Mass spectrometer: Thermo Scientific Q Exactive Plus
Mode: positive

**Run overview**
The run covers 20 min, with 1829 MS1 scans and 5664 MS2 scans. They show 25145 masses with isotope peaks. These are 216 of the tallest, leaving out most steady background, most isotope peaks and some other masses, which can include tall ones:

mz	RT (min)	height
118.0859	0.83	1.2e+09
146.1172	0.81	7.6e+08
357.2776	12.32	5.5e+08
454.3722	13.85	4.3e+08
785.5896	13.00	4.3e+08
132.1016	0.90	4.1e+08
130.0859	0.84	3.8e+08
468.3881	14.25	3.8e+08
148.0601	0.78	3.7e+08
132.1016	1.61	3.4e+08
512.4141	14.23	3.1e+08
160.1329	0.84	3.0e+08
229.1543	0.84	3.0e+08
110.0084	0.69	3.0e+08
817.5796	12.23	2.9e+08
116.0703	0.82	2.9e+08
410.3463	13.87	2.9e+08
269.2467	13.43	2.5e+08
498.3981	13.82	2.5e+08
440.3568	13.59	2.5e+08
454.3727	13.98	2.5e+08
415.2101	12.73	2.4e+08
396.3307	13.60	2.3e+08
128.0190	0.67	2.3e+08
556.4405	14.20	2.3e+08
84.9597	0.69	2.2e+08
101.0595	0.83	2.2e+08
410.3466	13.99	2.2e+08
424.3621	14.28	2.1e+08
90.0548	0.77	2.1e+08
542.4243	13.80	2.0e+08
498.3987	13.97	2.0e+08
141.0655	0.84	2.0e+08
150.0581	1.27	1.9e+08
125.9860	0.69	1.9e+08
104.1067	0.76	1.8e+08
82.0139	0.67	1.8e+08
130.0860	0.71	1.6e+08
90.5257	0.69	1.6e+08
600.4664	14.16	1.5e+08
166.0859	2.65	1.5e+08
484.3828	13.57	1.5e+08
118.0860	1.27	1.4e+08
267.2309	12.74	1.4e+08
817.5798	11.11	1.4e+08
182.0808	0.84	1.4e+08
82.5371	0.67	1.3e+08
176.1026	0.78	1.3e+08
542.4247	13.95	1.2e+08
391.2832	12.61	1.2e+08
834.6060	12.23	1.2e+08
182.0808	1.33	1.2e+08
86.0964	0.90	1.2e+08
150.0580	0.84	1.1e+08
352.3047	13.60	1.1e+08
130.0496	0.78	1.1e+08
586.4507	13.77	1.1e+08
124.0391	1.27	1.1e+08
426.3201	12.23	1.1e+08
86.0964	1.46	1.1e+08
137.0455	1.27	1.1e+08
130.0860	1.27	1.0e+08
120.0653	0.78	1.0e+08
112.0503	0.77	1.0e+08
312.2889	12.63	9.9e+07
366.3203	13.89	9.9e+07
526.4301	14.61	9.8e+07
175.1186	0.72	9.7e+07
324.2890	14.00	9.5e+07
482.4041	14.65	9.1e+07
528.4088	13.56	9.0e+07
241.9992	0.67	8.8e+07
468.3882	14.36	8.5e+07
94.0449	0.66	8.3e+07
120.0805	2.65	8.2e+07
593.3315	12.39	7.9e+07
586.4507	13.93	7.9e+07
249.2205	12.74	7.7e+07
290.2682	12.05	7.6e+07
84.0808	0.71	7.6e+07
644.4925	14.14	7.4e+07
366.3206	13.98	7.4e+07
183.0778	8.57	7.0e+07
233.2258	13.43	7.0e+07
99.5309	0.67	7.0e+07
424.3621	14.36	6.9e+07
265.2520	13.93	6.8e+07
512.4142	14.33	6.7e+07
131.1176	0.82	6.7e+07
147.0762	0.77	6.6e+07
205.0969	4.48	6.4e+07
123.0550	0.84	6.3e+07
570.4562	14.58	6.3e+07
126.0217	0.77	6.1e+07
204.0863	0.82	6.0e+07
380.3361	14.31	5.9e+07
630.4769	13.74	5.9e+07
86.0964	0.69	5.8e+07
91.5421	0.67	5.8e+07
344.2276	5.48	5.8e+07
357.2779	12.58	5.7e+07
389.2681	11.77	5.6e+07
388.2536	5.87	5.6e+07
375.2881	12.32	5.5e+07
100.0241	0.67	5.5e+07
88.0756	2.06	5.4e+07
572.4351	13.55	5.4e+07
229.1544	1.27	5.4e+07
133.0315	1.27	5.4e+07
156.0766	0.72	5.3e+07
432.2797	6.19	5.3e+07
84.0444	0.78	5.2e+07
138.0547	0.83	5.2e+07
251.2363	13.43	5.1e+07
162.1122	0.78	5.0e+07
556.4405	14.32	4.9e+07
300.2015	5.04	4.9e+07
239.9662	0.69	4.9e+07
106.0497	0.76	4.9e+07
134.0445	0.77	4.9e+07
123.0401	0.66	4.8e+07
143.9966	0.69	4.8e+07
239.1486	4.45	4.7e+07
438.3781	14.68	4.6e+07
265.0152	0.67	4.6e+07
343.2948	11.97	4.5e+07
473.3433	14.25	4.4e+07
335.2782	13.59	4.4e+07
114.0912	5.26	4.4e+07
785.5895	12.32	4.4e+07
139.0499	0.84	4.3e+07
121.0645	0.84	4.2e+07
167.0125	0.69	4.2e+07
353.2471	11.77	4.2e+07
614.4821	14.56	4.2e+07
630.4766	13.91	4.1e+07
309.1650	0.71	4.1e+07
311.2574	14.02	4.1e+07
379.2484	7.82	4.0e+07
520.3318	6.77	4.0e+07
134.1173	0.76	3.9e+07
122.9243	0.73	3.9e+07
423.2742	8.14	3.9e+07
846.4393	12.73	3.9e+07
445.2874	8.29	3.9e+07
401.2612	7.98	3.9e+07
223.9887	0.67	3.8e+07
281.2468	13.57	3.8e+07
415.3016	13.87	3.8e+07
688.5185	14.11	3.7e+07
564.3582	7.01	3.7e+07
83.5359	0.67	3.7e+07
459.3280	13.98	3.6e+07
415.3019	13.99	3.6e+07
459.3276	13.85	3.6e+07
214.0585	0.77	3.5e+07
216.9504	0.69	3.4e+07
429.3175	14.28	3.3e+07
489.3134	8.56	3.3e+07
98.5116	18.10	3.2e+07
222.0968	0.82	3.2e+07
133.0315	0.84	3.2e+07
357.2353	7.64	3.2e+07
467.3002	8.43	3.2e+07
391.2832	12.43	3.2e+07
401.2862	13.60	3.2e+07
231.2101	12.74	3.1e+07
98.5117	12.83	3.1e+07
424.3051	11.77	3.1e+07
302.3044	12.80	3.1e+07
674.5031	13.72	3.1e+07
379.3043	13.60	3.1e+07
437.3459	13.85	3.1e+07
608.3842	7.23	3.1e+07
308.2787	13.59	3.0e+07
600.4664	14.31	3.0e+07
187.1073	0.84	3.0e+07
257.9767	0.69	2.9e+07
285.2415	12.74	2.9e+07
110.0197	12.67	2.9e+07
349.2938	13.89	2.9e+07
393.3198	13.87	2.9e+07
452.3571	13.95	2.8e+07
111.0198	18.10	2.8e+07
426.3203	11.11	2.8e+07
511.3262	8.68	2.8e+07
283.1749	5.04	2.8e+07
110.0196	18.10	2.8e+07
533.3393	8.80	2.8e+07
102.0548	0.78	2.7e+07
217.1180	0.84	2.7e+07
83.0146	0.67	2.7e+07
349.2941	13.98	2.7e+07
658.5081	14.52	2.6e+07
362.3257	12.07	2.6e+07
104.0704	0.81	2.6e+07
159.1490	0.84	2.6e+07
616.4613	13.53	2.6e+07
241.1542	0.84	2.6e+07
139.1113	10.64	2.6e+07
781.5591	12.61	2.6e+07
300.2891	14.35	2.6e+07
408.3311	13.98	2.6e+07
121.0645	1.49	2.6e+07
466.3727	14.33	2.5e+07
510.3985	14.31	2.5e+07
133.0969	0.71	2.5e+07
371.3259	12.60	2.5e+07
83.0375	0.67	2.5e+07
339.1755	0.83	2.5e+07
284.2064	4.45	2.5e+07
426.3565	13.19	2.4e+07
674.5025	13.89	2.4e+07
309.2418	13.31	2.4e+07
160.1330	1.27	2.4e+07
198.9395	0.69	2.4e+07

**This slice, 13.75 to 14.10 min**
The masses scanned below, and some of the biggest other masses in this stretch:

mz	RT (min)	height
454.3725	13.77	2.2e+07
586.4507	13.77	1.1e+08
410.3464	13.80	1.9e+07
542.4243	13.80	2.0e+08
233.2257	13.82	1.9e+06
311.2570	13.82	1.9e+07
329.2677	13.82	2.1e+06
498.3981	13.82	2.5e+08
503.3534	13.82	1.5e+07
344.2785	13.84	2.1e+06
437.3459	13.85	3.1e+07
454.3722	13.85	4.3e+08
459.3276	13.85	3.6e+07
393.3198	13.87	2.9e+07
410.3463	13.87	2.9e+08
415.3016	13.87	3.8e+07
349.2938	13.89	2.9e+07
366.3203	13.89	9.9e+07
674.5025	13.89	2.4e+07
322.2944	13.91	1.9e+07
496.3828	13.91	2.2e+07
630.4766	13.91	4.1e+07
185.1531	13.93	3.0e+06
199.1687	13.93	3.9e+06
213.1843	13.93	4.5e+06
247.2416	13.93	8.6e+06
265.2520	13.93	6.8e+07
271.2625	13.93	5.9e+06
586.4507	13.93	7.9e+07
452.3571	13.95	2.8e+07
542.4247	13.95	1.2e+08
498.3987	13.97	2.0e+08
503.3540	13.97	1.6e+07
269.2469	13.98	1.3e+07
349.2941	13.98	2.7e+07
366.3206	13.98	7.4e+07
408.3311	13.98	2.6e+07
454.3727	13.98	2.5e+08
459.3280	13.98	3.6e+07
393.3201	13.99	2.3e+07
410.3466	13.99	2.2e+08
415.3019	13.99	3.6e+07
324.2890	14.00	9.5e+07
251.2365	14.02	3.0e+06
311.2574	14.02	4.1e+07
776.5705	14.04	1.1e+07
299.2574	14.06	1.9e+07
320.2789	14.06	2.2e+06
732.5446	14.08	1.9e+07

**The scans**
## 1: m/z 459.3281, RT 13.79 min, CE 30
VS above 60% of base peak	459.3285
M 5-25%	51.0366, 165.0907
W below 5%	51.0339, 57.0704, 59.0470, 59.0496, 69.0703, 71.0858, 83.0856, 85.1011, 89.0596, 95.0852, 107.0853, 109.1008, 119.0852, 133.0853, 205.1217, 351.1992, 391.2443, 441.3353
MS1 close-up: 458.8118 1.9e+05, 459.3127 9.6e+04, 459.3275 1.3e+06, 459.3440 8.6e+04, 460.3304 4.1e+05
Ion formula C23H48NaO7+; adduct and structure open. Confidence 0.98. Class: Organooxygen compounds. This ion alone may not settle the call.
Annotated peaks:
- m/z 57.0704 C4H9+
- m/z 59.0496 C3H7O+
- m/z 69.0703 C5H9+
- m/z 71.0858 C5H11+
- m/z 83.0856 C6H11+
- m/z 85.1011 C6H13+
- m/z 89.0596 C4H9O2+
- m/z 95.0852 C7H11+
- m/z 107.0853 C8H11+
- m/z 109.1008 C8H13+
- m/z 119.0852 C9H11+
- m/z 165.0907 C10H13O2+
- m/z 205.1217 C13H17O2+
- m/z 459.3285 C23H48NaO7+ precursor

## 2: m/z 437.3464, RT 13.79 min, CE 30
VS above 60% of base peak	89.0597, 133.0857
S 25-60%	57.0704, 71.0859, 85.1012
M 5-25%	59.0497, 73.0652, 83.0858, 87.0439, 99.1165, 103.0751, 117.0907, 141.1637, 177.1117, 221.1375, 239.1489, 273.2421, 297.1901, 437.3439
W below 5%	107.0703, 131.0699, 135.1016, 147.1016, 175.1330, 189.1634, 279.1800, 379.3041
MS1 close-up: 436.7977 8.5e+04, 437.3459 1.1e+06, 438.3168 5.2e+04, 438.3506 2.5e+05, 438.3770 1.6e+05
Elutes with scan 1, and together they fit one molecule, C23H48O7, as [M+Na]+ there and [M+H]+ here. [M+H]+ of C23H48O7; a weak lead is CCCCCCCCCCCOCCOCCOCCOCCOCCOCCO or something close to it. Confidence 0.58. Class: Organooxygen compounds.
Annotated peaks:
- m/z 57.0704 C4H9+
- m/z 59.0497 C3H7O+
- m/z 71.0859 C5H11+
- m/z 73.0652 C4H9O+
- m/z 83.0858 C6H11+
- m/z 85.1012 C6H13+
- m/z 87.0439 C4H7O2+
- m/z 89.0597 C4H9O2+
- m/z 99.1165 C7H15+
- m/z 103.0751 C5H11O2+
- m/z 117.0907 C6H13O2+
- m/z 141.1637 C10H21+
- m/z 177.1117 C8H17O4+
- m/z 221.1375 C10H21O5+
- m/z 239.1489 C10H23O6+
- m/z 273.2421 C16H33O3+
- m/z 297.1901 C13H29O7+
- m/z 437.3439 C23H49O7+ precursor

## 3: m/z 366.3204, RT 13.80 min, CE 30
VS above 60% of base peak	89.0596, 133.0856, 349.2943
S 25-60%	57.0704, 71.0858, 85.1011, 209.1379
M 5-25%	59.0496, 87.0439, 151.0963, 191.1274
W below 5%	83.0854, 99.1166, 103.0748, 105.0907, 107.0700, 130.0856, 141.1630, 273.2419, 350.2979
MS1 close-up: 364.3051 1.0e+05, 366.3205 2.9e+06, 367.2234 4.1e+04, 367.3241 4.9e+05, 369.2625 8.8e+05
C19H44NO5+; most likely C19H40O5 as [M+NH4]+. No structure assigned. Confidence 0.89. Class: Organooxygen compounds.
Candidates for C19H40O5 [M+NH4]+, with the chance of each:
- CCCCCCCCCCOCC(C)OCCOCCOCCO (in silico) 6%
- CCCCCCCCCCOCCCOCCOCCOCCO (in silico) 5%
- other 89%
Annotated peaks:
- m/z 57.0704 C4H9+
- m/z 59.0496 C3H7O+
- m/z 71.0858 C5H11+
- m/z 83.0854 C6H11+
- m/z 85.1011 C6H13+
- m/z 87.0439 C4H7O2+
- m/z 99.1166 C7H15+
- m/z 103.0748 C5H11O2+
- m/z 141.1630 C10H21+
- m/z 151.0963 C6H15O4+
- m/z 191.1274 C9H19O4+
- m/z 209.1379 C9H21O5+
- m/z 273.2419 C16H33O3+
- m/z 349.2943 C19H41O5+ loss of NH3

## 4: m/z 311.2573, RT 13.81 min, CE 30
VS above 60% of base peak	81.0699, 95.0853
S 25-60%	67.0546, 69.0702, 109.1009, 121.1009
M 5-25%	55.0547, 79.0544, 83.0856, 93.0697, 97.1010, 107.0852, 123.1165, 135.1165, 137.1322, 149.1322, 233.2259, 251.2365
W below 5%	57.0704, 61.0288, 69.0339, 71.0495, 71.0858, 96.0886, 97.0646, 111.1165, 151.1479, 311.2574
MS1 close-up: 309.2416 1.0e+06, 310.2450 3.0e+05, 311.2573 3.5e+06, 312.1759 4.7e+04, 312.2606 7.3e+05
Ion formula C19H35O3+; adduct and structure open. Confidence 1.00. Class: Fatty Acyls.
Annotated peaks:
- m/z 55.0547 C4H7+
- m/z 57.0704 C4H9+
- m/z 67.0546 C5H7+
- m/z 69.0702 C5H9+
- m/z 71.0495 C4H7O+
- m/z 79.0544 C6H7+
- m/z 81.0699 C6H9+
- m/z 83.0856 C6H11+
- m/z 93.0697 C7H9+
- m/z 95.0853 C7H11+
- m/z 97.1010 C7H13+
- m/z 107.0852 C8H11+
- m/z 109.1009 C8H13+
- m/z 111.1165 C8H15+
- m/z 121.1009 C9H13+
- m/z 123.1165 C9H15+
- m/z 135.1165 C10H15+
- m/z 137.1322 C10H17+
- m/z 149.1322 C11H17+
- m/z 233.2259 C17H29+ loss of C2H6O3
- m/z 251.2365 C17H31O+ loss of C2H4O2
- m/z 311.2574 C19H35O3+ precursor

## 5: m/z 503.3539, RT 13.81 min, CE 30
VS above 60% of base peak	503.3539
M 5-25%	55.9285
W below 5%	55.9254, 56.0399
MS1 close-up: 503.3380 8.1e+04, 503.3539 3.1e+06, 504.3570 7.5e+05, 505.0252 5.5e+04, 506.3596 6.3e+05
Ion formula C25H52NaO8+; adduct and structure open. This ion alone may not settle the call.

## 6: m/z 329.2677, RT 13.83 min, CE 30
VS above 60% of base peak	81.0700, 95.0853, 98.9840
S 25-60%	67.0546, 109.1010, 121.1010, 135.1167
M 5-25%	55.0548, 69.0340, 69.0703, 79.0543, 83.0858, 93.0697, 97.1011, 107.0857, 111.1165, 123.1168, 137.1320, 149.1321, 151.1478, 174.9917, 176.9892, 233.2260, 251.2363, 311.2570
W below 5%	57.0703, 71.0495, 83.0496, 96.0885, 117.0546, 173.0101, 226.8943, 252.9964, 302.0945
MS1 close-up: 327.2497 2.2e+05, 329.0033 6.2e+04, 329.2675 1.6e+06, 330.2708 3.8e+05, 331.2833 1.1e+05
C19H37O4+; most likely C19H36O4 as [M+H]+. No structure assigned. Confidence 0.81. Class: Fatty Acyls.
Annotated peaks:
- m/z 55.0548 C4H7+
- m/z 57.0703 C4H9+
- m/z 67.0546 C5H7+
- m/z 69.0340 C4H5O+
- m/z 69.0703 C5H9+
- m/z 71.0495 C4H7O+
- m/z 79.0543 C6H7+
- m/z 81.0700 C6H9+
- m/z 83.0858 C6H11+
- m/z 93.0697 C7H9+
- m/z 95.0853 C7H11+
- m/z 97.1011 C7H13+
- m/z 107.0857 C8H11+
- m/z 109.1010 C8H13+
- m/z 111.1165 C8H15+
- m/z 117.0546 C5H9O3+
- m/z 121.1010 C9H13+
- m/z 123.1168 C9H15+
- m/z 135.1167 C10H15+
- m/z 137.1320 C10H17+
- m/z 149.1321 C11H17+
- m/z 151.1478 C11H19+
- m/z 233.2260 C17H29+
- m/z 251.2363 C17H31O+ loss of C2H6O3
- m/z 311.2570 C19H35O3+ loss of H2O

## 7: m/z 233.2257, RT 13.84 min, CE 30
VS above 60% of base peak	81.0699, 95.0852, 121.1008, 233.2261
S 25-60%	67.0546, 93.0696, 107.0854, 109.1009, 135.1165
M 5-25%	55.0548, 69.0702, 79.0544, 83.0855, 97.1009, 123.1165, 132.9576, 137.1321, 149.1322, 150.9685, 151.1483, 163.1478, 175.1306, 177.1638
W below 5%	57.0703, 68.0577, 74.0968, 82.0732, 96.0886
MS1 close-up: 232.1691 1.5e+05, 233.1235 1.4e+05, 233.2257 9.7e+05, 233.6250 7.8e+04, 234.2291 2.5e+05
Comes out with scan 6, which has this ion among its fragments, so it may be a piece broken off in the ion source. From this scan alone: Ion formula C17H29+; adduct and structure open. Confidence 1.00.
Annotated peaks:
- m/z 55.0548 C4H7+
- m/z 57.0703 C4H9+
- m/z 67.0546 C5H7+
- m/z 69.0702 C5H9+
- m/z 79.0544 C6H7+
- m/z 81.0699 C6H9+
- m/z 83.0855 C6H11+
- m/z 93.0696 C7H9+
- m/z 95.0852 C7H11+
- m/z 97.1009 C7H13+
- m/z 107.0854 C8H11+
- m/z 109.1009 C8H13+
- m/z 121.1008 C9H13+
- m/z 123.1165 C9H15+
- m/z 135.1165 C10H15+ loss of C7H14
- m/z 137.1321 C10H17+ loss of C7H12
- m/z 149.1322 C11H17+ loss of C6H12
- m/z 151.1483 C11H19+ loss of C6H10
- m/z 163.1478 C12H19+ loss of C5H10
- m/z 177.1638 C13H21+ loss of C4H8
- m/z 233.2261 C17H29+ precursor

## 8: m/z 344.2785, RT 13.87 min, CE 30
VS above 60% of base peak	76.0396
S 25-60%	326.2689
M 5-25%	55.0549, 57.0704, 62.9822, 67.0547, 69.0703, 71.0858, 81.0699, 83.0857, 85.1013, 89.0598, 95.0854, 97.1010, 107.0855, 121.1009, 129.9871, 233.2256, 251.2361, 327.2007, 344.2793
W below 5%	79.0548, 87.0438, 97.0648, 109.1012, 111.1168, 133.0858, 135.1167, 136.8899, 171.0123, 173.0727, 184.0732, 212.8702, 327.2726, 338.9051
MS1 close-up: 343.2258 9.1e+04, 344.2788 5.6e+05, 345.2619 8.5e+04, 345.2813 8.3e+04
Ion formula C19H38NO4+; adduct and structure open. Confidence 1.00. Class: Carboxylic acids and derivatives.
Annotated peaks:
- m/z 55.0549 C4H7+
- m/z 57.0704 C4H9+
- m/z 67.0547 C5H7+
- m/z 69.0703 C5H9+
- m/z 71.0858 C5H11+
- m/z 76.0396 C2H6NO2+
- m/z 81.0699 C6H9+
- m/z 83.0857 C6H11+
- m/z 85.1013 C6H13+
- m/z 95.0854 C7H11+
- m/z 97.0648 C6H9O+
- m/z 97.1010 C7H13+
- m/z 107.0855 C8H11+
- m/z 111.1168 C8H15+
- m/z 121.1009 C9H13+
- m/z 233.2256 C17H29+
- m/z 251.2361 C17H31O+ loss of C2H7NO3
- m/z 326.2689 C19H36NO3+ loss of H2O
- m/z 344.2793 C19H38NO4+ precursor

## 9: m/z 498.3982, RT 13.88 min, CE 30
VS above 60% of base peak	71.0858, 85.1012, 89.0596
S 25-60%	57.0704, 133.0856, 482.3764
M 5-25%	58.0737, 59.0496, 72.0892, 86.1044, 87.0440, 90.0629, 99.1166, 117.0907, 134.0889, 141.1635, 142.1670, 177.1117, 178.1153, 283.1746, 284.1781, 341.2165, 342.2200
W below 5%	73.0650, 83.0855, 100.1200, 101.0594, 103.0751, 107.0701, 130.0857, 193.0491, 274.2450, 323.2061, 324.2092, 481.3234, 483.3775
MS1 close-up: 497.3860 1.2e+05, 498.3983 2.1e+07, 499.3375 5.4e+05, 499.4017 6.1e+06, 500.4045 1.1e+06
[M+NH4]+ of C25H52O8; a weak lead is CCCCCCCCCCCOCCOCCOCCOCCOCCOCCOCCO or something close to it. Confidence 0.51. Class: Organooxygen compounds.
Annotated peaks:
- m/z 57.0704 C4H9+
- m/z 59.0496 C3H7O+
- m/z 71.0858 C5H11+
- m/z 73.0650 C4H9O+
- m/z 85.1012 C6H13+
- m/z 87.0440 C4H7O2+
- m/z 89.0596 C4H9O2+
- m/z 99.1166 C7H15+
- m/z 101.0594 C5H9O2+
- m/z 103.0751 C5H11O2+
- m/z 117.0907 C6H13O2+
- m/z 141.1635 C10H21+
- m/z 177.1117 C8H17O4+
- m/z 283.1746 C12H27O7+
- m/z 341.2165 C15H33O8+

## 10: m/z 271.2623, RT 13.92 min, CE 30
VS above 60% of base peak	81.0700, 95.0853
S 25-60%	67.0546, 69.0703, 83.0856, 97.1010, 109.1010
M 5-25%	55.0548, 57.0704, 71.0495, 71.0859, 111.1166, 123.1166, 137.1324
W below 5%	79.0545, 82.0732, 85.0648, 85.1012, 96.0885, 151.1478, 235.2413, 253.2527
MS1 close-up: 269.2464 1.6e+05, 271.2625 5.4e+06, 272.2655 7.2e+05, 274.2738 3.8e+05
C17H35O2+; most likely C17H34O2 as [M+H]+. No structure assigned. Confidence 0.82. Class: Fatty Acyls.
Annotated peaks:
- m/z 55.0548 C4H7+
- m/z 57.0704 C4H9+
- m/z 67.0546 C5H7+
- m/z 69.0703 C5H9+
- m/z 71.0495 C4H7O+
- m/z 71.0859 C5H11+
- m/z 81.0700 C6H9+
- m/z 83.0856 C6H11+
- m/z 95.0853 C7H11+
- m/z 97.1010 C7H13+
- m/z 109.1010 C8H13+
- m/z 111.1166 C8H15+
- m/z 123.1166 C9H15+
- m/z 137.1324 C10H17+

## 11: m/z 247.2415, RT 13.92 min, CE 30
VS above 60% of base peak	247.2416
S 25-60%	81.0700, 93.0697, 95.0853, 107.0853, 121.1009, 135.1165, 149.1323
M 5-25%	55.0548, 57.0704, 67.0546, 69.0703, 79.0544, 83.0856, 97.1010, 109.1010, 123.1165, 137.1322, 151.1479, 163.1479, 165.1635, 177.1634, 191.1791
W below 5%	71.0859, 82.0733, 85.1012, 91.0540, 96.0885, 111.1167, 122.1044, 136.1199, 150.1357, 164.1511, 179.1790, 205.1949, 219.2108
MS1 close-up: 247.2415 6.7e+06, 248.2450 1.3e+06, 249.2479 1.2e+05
Ion formula C18H31+; adduct and structure open. Confidence 1.00.
Annotated peaks:
- m/z 55.0548 C4H7+
- m/z 57.0704 C4H9+
- m/z 67.0546 C5H7+
- m/z 69.0703 C5H9+
- m/z 71.0859 C5H11+
- m/z 79.0544 C6H7+
- m/z 81.0700 C6H9+
- m/z 83.0856 C6H11+
- m/z 93.0697 C7H9+
- m/z 95.0853 C7H11+
- m/z 97.1010 C7H13+
- m/z 107.0853 C8H11+
- m/z 109.1010 C8H13+
- m/z 111.1167 C8H15+
- m/z 121.1009 C9H13+
- m/z 123.1165 C9H15+
- m/z 135.1165 C10H15+
- m/z 137.1322 C10H17+
- m/z 149.1323 C11H17+ loss of C7H14
- m/z 151.1479 C11H19+ loss of C7H12
- m/z 163.1479 C12H19+ loss of C6H12
- m/z 165.1635 C12H21+ loss of C6H10
- m/z 177.1634 C13H21+ loss of C5H10
- m/z 191.1791 C14H23+ loss of C4H8
- m/z 205.1949 C15H25+ loss of C3H6
- m/z 247.2416 C18H31+ precursor

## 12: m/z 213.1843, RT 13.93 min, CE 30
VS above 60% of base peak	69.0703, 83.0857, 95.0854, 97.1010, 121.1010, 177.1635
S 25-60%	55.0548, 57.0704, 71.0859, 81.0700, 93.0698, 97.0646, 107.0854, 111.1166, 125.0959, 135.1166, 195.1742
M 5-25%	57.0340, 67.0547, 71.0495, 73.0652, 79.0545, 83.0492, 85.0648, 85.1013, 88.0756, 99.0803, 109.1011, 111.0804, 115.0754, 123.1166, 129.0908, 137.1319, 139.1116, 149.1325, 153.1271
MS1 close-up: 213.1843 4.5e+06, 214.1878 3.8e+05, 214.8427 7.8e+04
Ion formula C13H25O2+; adduct and structure open. Confidence 1.00.
Annotated peaks:
- m/z 55.0548 C4H7+
- m/z 57.0340 C3H5O+
- m/z 57.0704 C4H9+
- m/z 67.0547 C5H7+
- m/z 69.0703 C5H9+
- m/z 71.0495 C4H7O+
- m/z 71.0859 C5H11+
- m/z 73.0652 C4H9O+
- m/z 79.0545 C6H7+
- m/z 81.0700 C6H9+
- m/z 83.0492 C5H7O+
- m/z 83.0857 C6H11+
- m/z 85.0648 C5H9O+
- m/z 85.1013 C6H13+
- m/z 93.0698 C7H9+
- m/z 95.0854 C7H11+
- m/z 97.0646 C6H9O+
- m/z 97.1010 C7H13+
- m/z 99.0803 C6H11O+
- m/z 107.0854 C8H11+
- m/z 109.1011 C8H13+
- m/z 111.0804 C7H11O+
- m/z 111.1166 C8H15+
- m/z 115.0754 C6H11O2+ loss of C7H14
- m/z 123.1166 C9H15+ loss of C4H10O2
- m/z 125.0959 C8H13O+ loss of C5H12O
- m/z 129.0908 C7H13O2+ loss of C6H12
- m/z 135.1166 C10H15+
- m/z 137.1319 C10H17+ loss of C3H8O2
- m/z 139.1116 C9H15O+ loss of C4H10O
- m/z 149.1325 C11H17+
- m/z 153.1271 C10H17O+ loss of C3H8O
- m/z 177.1635 C13H21+ loss of 2 H2O
- m/z 195.1742 C13H23O+ loss of H2O

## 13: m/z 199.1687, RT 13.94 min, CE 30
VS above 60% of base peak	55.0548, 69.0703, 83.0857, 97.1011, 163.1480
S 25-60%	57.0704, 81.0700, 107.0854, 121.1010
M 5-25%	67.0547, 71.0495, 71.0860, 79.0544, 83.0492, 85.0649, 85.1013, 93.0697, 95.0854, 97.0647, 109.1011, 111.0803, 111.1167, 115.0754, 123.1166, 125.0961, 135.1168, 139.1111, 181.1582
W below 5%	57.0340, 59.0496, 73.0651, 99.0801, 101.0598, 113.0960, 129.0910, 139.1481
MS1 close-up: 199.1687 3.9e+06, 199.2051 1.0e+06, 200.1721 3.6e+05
Ion formula C12H23O2+; adduct and structure open. Confidence 1.00.
Annotated peaks:
- m/z 55.0548 C4H7+
- m/z 57.0704 C4H9+
- m/z 59.0496 C3H7O+
- m/z 67.0547 C5H7+
- m/z 69.0703 C5H9+
- m/z 71.0495 C4H7O+
- m/z 71.0860 C5H11+
- m/z 73.0651 C4H9O+
- m/z 79.0544 C6H7+
- m/z 81.0700 C6H9+
- m/z 83.0492 C5H7O+
- m/z 83.0857 C6H11+
- m/z 85.0649 C5H9O+
- m/z 85.1013 C6H13+
- m/z 93.0697 C7H9+
- m/z 95.0854 C7H11+
- m/z 97.0647 C6H9O+
- m/z 97.1011 C7H13+
- m/z 107.0854 C8H11+
- m/z 109.1011 C8H13+ loss of C4H10O2
- m/z 111.0803 C7H11O+ loss of C5H12O
- m/z 111.1167 C8H15+ loss of C4H8O2
- m/z 115.0754 C6H11O2+ loss of C6H12
- m/z 121.1010 C9H13+
- m/z 123.1166 C9H15+ loss of C3H8O2
- m/z 125.0961 C8H13O+ loss of C4H10O
- m/z 135.1168 C10H15+
- m/z 139.1111 C9H15O+ loss of C3H8O
- m/z 163.1480 C12H19+ loss of 2 H2O
- m/z 181.1582 C12H21O+ loss of H2O

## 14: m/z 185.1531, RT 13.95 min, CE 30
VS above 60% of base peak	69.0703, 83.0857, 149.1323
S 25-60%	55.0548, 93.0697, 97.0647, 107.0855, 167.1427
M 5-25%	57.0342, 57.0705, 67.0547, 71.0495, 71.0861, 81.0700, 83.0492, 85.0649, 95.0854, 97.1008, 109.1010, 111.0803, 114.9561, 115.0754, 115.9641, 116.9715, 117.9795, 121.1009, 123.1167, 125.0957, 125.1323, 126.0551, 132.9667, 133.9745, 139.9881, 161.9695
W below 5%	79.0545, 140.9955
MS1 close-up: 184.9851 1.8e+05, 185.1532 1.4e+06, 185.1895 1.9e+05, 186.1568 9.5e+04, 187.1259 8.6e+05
[M+H]+ of C11H20O2; probably delta-Undecalactone, CCCCCCC1CCCC(=O)O1 or a near isomer. Confidence 0.78.
Candidates, with the chance of each:
- delta-Undecalactone, CCCCCCC1CCCC(=O)O1 as [M+H]+ 15%
- 11-hydroxyundecanoic acid, O=C(O)CCCCCCCCCCO as [M+H-H2O]+ 6%
- CCCCCCC1(C)CCC(=O)O1 as [M+H]+ 4%
- other 75%
Annotated peaks:
- m/z 55.0548 C4H7+
- m/z 57.0342 C3H5O+
- m/z 57.0705 C4H9+
- m/z 67.0547 C5H7+
- m/z 69.0703 C5H9+
- m/z 71.0495 C4H7O+
- m/z 71.0861 C5H11+
- m/z 79.0545 C6H7+
- m/z 81.0700 C6H9+
- m/z 83.0492 C5H7O+
- m/z 83.0857 C6H11+
- m/z 85.0649 C5H9O+
- m/z 93.0697 C7H9+
- m/z 95.0854 C7H11+ loss of C4H10O2
- m/z 97.0647 C6H9O+ loss of C5H12O
- m/z 97.1008 C7H13+ loss of C4H8O2
- m/z 107.0855 C8H11+
- m/z 109.1010 C8H13+ loss of C3H8O2
- m/z 111.0803 C7H11O+ loss of C4H10O
- m/z 115.0754 C6H11O2+ loss of C5H10
- m/z 121.1009 C9H13+
- m/z 123.1167 C9H15+ loss of C2H6O2
- m/z 125.0957 C8H13O+ loss of C3H8O
- m/z 125.1323 C9H17+ loss of C2H4O2
- m/z 149.1323 C11H17+ loss of 2 H2O
- m/z 167.1427 C11H19O+ loss of H2O

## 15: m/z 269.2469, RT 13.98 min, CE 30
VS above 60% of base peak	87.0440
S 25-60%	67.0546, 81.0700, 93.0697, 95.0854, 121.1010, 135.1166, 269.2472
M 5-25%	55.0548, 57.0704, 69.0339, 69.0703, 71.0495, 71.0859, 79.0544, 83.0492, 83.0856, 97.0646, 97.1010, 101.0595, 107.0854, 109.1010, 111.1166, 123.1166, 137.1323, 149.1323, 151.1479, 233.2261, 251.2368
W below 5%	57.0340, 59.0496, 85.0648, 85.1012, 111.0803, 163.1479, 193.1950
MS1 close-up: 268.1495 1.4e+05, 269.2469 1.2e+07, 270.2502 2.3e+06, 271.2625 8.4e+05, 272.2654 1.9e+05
Ion formula C17H33O2+; adduct and structure open. Confidence 1.00.
Annotated peaks:
- m/z 55.0548 C4H7+
- m/z 57.0704 C4H9+
- m/z 67.0546 C5H7+
- m/z 69.0339 C4H5O+
- m/z 69.0703 C5H9+
- m/z 71.0495 C4H7O+
- m/z 71.0859 C5H11+
- m/z 79.0544 C6H7+
- m/z 81.0700 C6H9+
- m/z 83.0492 C5H7O+
- m/z 83.0856 C6H11+
- m/z 85.1012 C6H13+
- m/z 87.0440 C4H7O2+
- m/z 93.0697 C7H9+
- m/z 95.0854 C7H11+
- m/z 97.0646 C6H9O+
- m/z 97.1010 C7H13+
- m/z 101.0595 C5H9O2+
- m/z 107.0854 C8H11+
- m/z 109.1010 C8H13+
- m/z 111.1166 C8H15+
- m/z 121.1010 C9H13+
- m/z 123.1166 C9H15+
- m/z 135.1166 C10H15+
- m/z 137.1323 C10H17+
- m/z 151.1479 C11H19+
- m/z 233.2261 C17H29+ loss of 2 H2O
- m/z 251.2368 C17H31O+ loss of H2O
- m/z 269.2472 C17H33O2+ precursor

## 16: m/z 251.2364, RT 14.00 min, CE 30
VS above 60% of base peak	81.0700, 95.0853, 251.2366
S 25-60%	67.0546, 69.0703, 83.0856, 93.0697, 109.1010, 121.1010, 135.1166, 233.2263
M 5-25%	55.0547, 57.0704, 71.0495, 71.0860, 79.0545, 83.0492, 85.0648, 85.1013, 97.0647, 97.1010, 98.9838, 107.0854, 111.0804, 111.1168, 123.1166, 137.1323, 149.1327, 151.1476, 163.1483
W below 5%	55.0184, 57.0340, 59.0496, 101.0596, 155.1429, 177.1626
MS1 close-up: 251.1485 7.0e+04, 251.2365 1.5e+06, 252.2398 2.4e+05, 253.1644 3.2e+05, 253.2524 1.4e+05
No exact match. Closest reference: FA 18:1 ([M+H-H2O]+ 265.2526), shifted by -14.0157 (-CH2). 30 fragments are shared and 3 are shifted. That gives C17H31O+.
Annotated peaks:
- m/z 55.0547 C4H7+
- m/z 57.0340 C3H5O+
- m/z 57.0704 C4H9+
- m/z 67.0546 C5H7+
- m/z 69.0703 C5H9+
- m/z 71.0495 C4H7O+
- m/z 71.0860 C5H11+
- m/z 79.0545 C6H7+
- m/z 81.0700 C6H9+
- m/z 83.0492 C5H7O+
- m/z 83.0856 C6H11+
- m/z 85.0648 C5H9O+
- m/z 85.1013 C6H13+
- m/z 93.0697 C7H9+
- m/z 95.0853 C7H11+
- m/z 97.0647 C6H9O+
- m/z 97.1010 C7H13+
- m/z 107.0854 C8H11+
- m/z 109.1010 C8H13+
- m/z 111.0804 C7H11O+
- m/z 111.1168 C8H15+
- m/z 121.1010 C9H13+
- m/z 123.1166 C9H15+
- m/z 135.1166 C10H15+
- m/z 137.1323 C10H17+
- m/z 149.1327 C11H17+
- m/z 151.1476 C11H19+
- m/z 155.1429 C10H19O+ loss of C7H12
- m/z 163.1483 C12H19+ loss of C5H12O
- m/z 177.1626 C13H21+ loss of C4H10O
- m/z 233.2263 C17H29+ loss of H2O
- m/z 251.2366 C17H31O+ precursor

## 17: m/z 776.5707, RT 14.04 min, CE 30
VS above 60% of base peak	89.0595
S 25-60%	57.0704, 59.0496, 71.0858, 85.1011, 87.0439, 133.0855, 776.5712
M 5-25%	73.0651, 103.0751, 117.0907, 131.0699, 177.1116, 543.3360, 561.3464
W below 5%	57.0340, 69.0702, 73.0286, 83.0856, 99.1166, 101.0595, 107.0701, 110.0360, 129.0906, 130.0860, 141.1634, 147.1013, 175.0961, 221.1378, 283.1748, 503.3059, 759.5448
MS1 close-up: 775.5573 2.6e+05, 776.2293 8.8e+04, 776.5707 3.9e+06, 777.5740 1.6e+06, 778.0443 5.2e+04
C38H82NO14+; most likely C38H78O14 as [M+NH4]+. No structure assigned. Confidence 0.90. Class: Organooxygen compounds.
Candidates for C38H78O14 [M+NH4]+, with the chance of each:
- CCCCCCCCCCCCOCCOCCOCCOCCOCCOCCOCCOCCOCCOCCOCCOCCOCCO 47%
- other 53%
Annotated peaks:
- m/z 57.0704 C4H9+
- m/z 59.0496 C3H7O+
- m/z 71.0858 C5H11+
- m/z 73.0286 C3H5O2+
- m/z 73.0651 C4H9O+
- m/z 85.1011 C6H13+
- m/z 87.0439 C4H7O2+
- m/z 89.0595 C4H9O2+
- m/z 99.1166 C7H15+
- m/z 101.0595 C5H9O2+
- m/z 103.0751 C5H11O2+
- m/z 117.0907 C6H13O2+
- m/z 131.0699 C6H11O3+
- m/z 141.1634 C10H21+
- m/z 177.1116 C8H17O4+
- m/z 561.3464 C25H53O13+
- m/z 776.5712 C38H82NO14+ precursor

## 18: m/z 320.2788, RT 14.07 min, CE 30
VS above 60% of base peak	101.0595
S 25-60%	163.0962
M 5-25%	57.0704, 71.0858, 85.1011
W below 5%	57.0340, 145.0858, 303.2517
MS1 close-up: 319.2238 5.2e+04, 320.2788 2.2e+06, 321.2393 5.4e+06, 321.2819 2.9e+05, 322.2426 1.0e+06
C17H38NO4+; most likely C17H34O4 as [M+NH4]+. No structure assigned. Confidence 0.98. Class: Organooxygen compounds.
Annotated peaks:
- m/z 57.0340 C3H5O+
- m/z 57.0704 C4H9+
- m/z 71.0858 C5H11+
- m/z 85.1011 C6H13+
- m/z 101.0595 C5H9O2+
- m/z 163.0962 C7H15O4+

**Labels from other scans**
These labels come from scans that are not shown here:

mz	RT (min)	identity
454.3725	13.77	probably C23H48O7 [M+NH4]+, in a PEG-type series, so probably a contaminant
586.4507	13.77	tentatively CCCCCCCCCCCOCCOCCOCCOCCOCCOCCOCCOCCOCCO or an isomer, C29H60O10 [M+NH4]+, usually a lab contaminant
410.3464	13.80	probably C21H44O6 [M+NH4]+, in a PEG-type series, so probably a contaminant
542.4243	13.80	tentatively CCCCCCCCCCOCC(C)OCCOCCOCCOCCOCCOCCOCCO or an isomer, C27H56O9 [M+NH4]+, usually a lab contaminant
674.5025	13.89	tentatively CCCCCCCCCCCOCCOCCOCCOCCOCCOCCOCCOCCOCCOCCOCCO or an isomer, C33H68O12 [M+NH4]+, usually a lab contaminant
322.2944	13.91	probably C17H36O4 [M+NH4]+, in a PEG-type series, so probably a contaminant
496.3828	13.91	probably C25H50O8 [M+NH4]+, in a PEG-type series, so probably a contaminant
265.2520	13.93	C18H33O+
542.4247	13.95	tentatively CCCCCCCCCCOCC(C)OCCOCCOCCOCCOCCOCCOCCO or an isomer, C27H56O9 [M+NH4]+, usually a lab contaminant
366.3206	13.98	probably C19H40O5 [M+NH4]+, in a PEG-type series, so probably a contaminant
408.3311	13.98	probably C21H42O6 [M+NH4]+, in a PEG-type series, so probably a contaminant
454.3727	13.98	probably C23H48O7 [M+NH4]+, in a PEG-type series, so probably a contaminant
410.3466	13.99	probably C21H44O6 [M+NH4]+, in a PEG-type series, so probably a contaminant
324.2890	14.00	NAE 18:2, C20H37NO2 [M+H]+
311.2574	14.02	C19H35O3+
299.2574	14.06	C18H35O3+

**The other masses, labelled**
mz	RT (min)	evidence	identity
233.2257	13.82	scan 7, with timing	C17H29+, probably an in-source fragment of the molecule that gives 329.2677 (C19H36O4)
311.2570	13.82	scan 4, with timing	probably [M+H-H2O]+ of the molecule that gives 329.2677 (C19H36O4)
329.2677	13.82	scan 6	probably C19H36O4 [M+H]+
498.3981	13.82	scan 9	tentatively CCCCCCCCCCCOCCOCCOCCOCCOCCOCCOCCO or an isomer, C25H52O8 [M+NH4]+, usually a lab contaminant
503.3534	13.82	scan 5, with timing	probably [M+Na]+ of the molecule that gives 498.3981 (tentatively CCCCCCCCCCCOCCOCCOCCOCCOCCOCCOCCO or an isomer), usually a lab contaminant
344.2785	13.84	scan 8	C19H38NO4+
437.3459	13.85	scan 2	tentatively CCCCCCCCCCCOCCOCCOCCOCCOCCOCCO or an isomer, C23H48O7 [M+H]+, usually a lab contaminant
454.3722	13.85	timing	probably [M+NH4]+ of the molecule that gives 437.3459 (tentatively CCCCCCCCCCCOCCOCCOCCOCCOCCOCCO or an isomer), usually a lab contaminant
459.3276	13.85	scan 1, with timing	probably [M+Na]+ of the molecule that gives 437.3459 (tentatively CCCCCCCCCCCOCCOCCOCCOCCOCCOCCO or an isomer), usually a lab contaminant
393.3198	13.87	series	probably an ethoxylated polymer, one of a series with steps of C2H4O
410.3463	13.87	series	probably an ethoxylated polymer, one of a series with steps of C2H4O
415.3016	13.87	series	probably an ethoxylated polymer, one of a series with steps of C2H4O
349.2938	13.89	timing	probably [M+H]+ of the molecule that gives 366.3203 (C19H40O5), in a PEG-type series, so probably a contaminant
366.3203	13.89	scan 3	probably C19H40O5 [M+NH4]+, in a PEG-type series, so probably a contaminant
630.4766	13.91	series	probably an ethoxylated polymer, one of a series with steps of C2H4O
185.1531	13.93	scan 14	likely delta-Undecalactone or an isomer, C11H20O2 [M+H]+
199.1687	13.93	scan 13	C12H23O2+
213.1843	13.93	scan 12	C13H25O2+
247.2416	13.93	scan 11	C18H31+
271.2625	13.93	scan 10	probably C17H34O2 [M+H]+
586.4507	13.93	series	probably an ethoxylated polymer, one of a series with steps of C2H4O
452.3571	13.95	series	probably an ethoxylated polymer, one of a series with steps of C2H4O
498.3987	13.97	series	probably an ethoxylated polymer, one of a series with steps of C2H4O
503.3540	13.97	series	probably an ethoxylated polymer, one of a series with steps of C2H4O
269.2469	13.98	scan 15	C17H33O2+
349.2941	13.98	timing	probably [M+H]+ of the molecule that gives 366.3206 (C19H40O5), in a PEG-type series, so probably a contaminant
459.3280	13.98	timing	probably [M+Na]+ of the molecule that gives 454.3727 (C23H48O7), in a PEG-type series, so probably a contaminant
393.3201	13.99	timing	probably [M+H]+ of the molecule that gives 410.3466 (C21H44O6), in a PEG-type series, so probably a contaminant
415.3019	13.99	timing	probably [M+Na]+ of the molecule that gives 410.3466 (C21H44O6), in a PEG-type series, so probably a contaminant
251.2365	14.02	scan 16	C17H31O+
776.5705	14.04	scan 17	probably C38H78O14 [M+NH4]+, in a PEG-type series, so probably a contaminant
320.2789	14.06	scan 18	probably C17H34O4 [M+NH4]+, in a PEG-type series, so probably a contaminant
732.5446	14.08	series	probably an ethoxylated polymer, one of a series with steps of C2H4O

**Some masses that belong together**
- At 13.82 min, 2 masses probably come from one molecule, tentatively CCCCCCCCCCCOCCOCCOCCOCCOCCOCCOCCO or an isomer (C25H52O8), usually a lab contaminant: 498.3981 [M+NH4]+ and 503.3534 [M+Na]+.
- At 13.82 min, 3 masses probably come from one molecule, C19H36O4: 329.2677 [M+H]+, 311.2570 [M+H-H2O]+ and 233.2257 fragment.
- At 13.85 min, 3 masses probably come from one molecule, tentatively CCCCCCCCCCCOCCOCCOCCOCCOCCOCCO or an isomer (C23H48O7), usually a lab contaminant: 437.3459 [M+H]+, 459.3276 [M+Na]+ and 454.3722 [M+NH4]+.
- At 13.89 min, 2 masses probably come from one molecule, C19H40O5, in a PEG-type series, so probably a contaminant: 366.3203 [M+NH4]+ and 349.2938 [M+H]+.
- At 13.98 min, 2 masses probably come from one molecule, C23H48O7, in a PEG-type series, so probably a contaminant: 454.3727 [M+NH4]+ and 459.3280 [M+Na]+.
- At 13.98 min, 2 masses probably come from one molecule, C19H40O5, in a PEG-type series, so probably a contaminant: 366.3206 [M+NH4]+ and 349.2941 [M+H]+.
- At 13.99 min, 3 masses probably come from one molecule, C21H44O6, in a PEG-type series, so probably a contaminant: 410.3466 [M+NH4]+, 393.3201 [M+H]+ and 415.3019 [M+Na]+.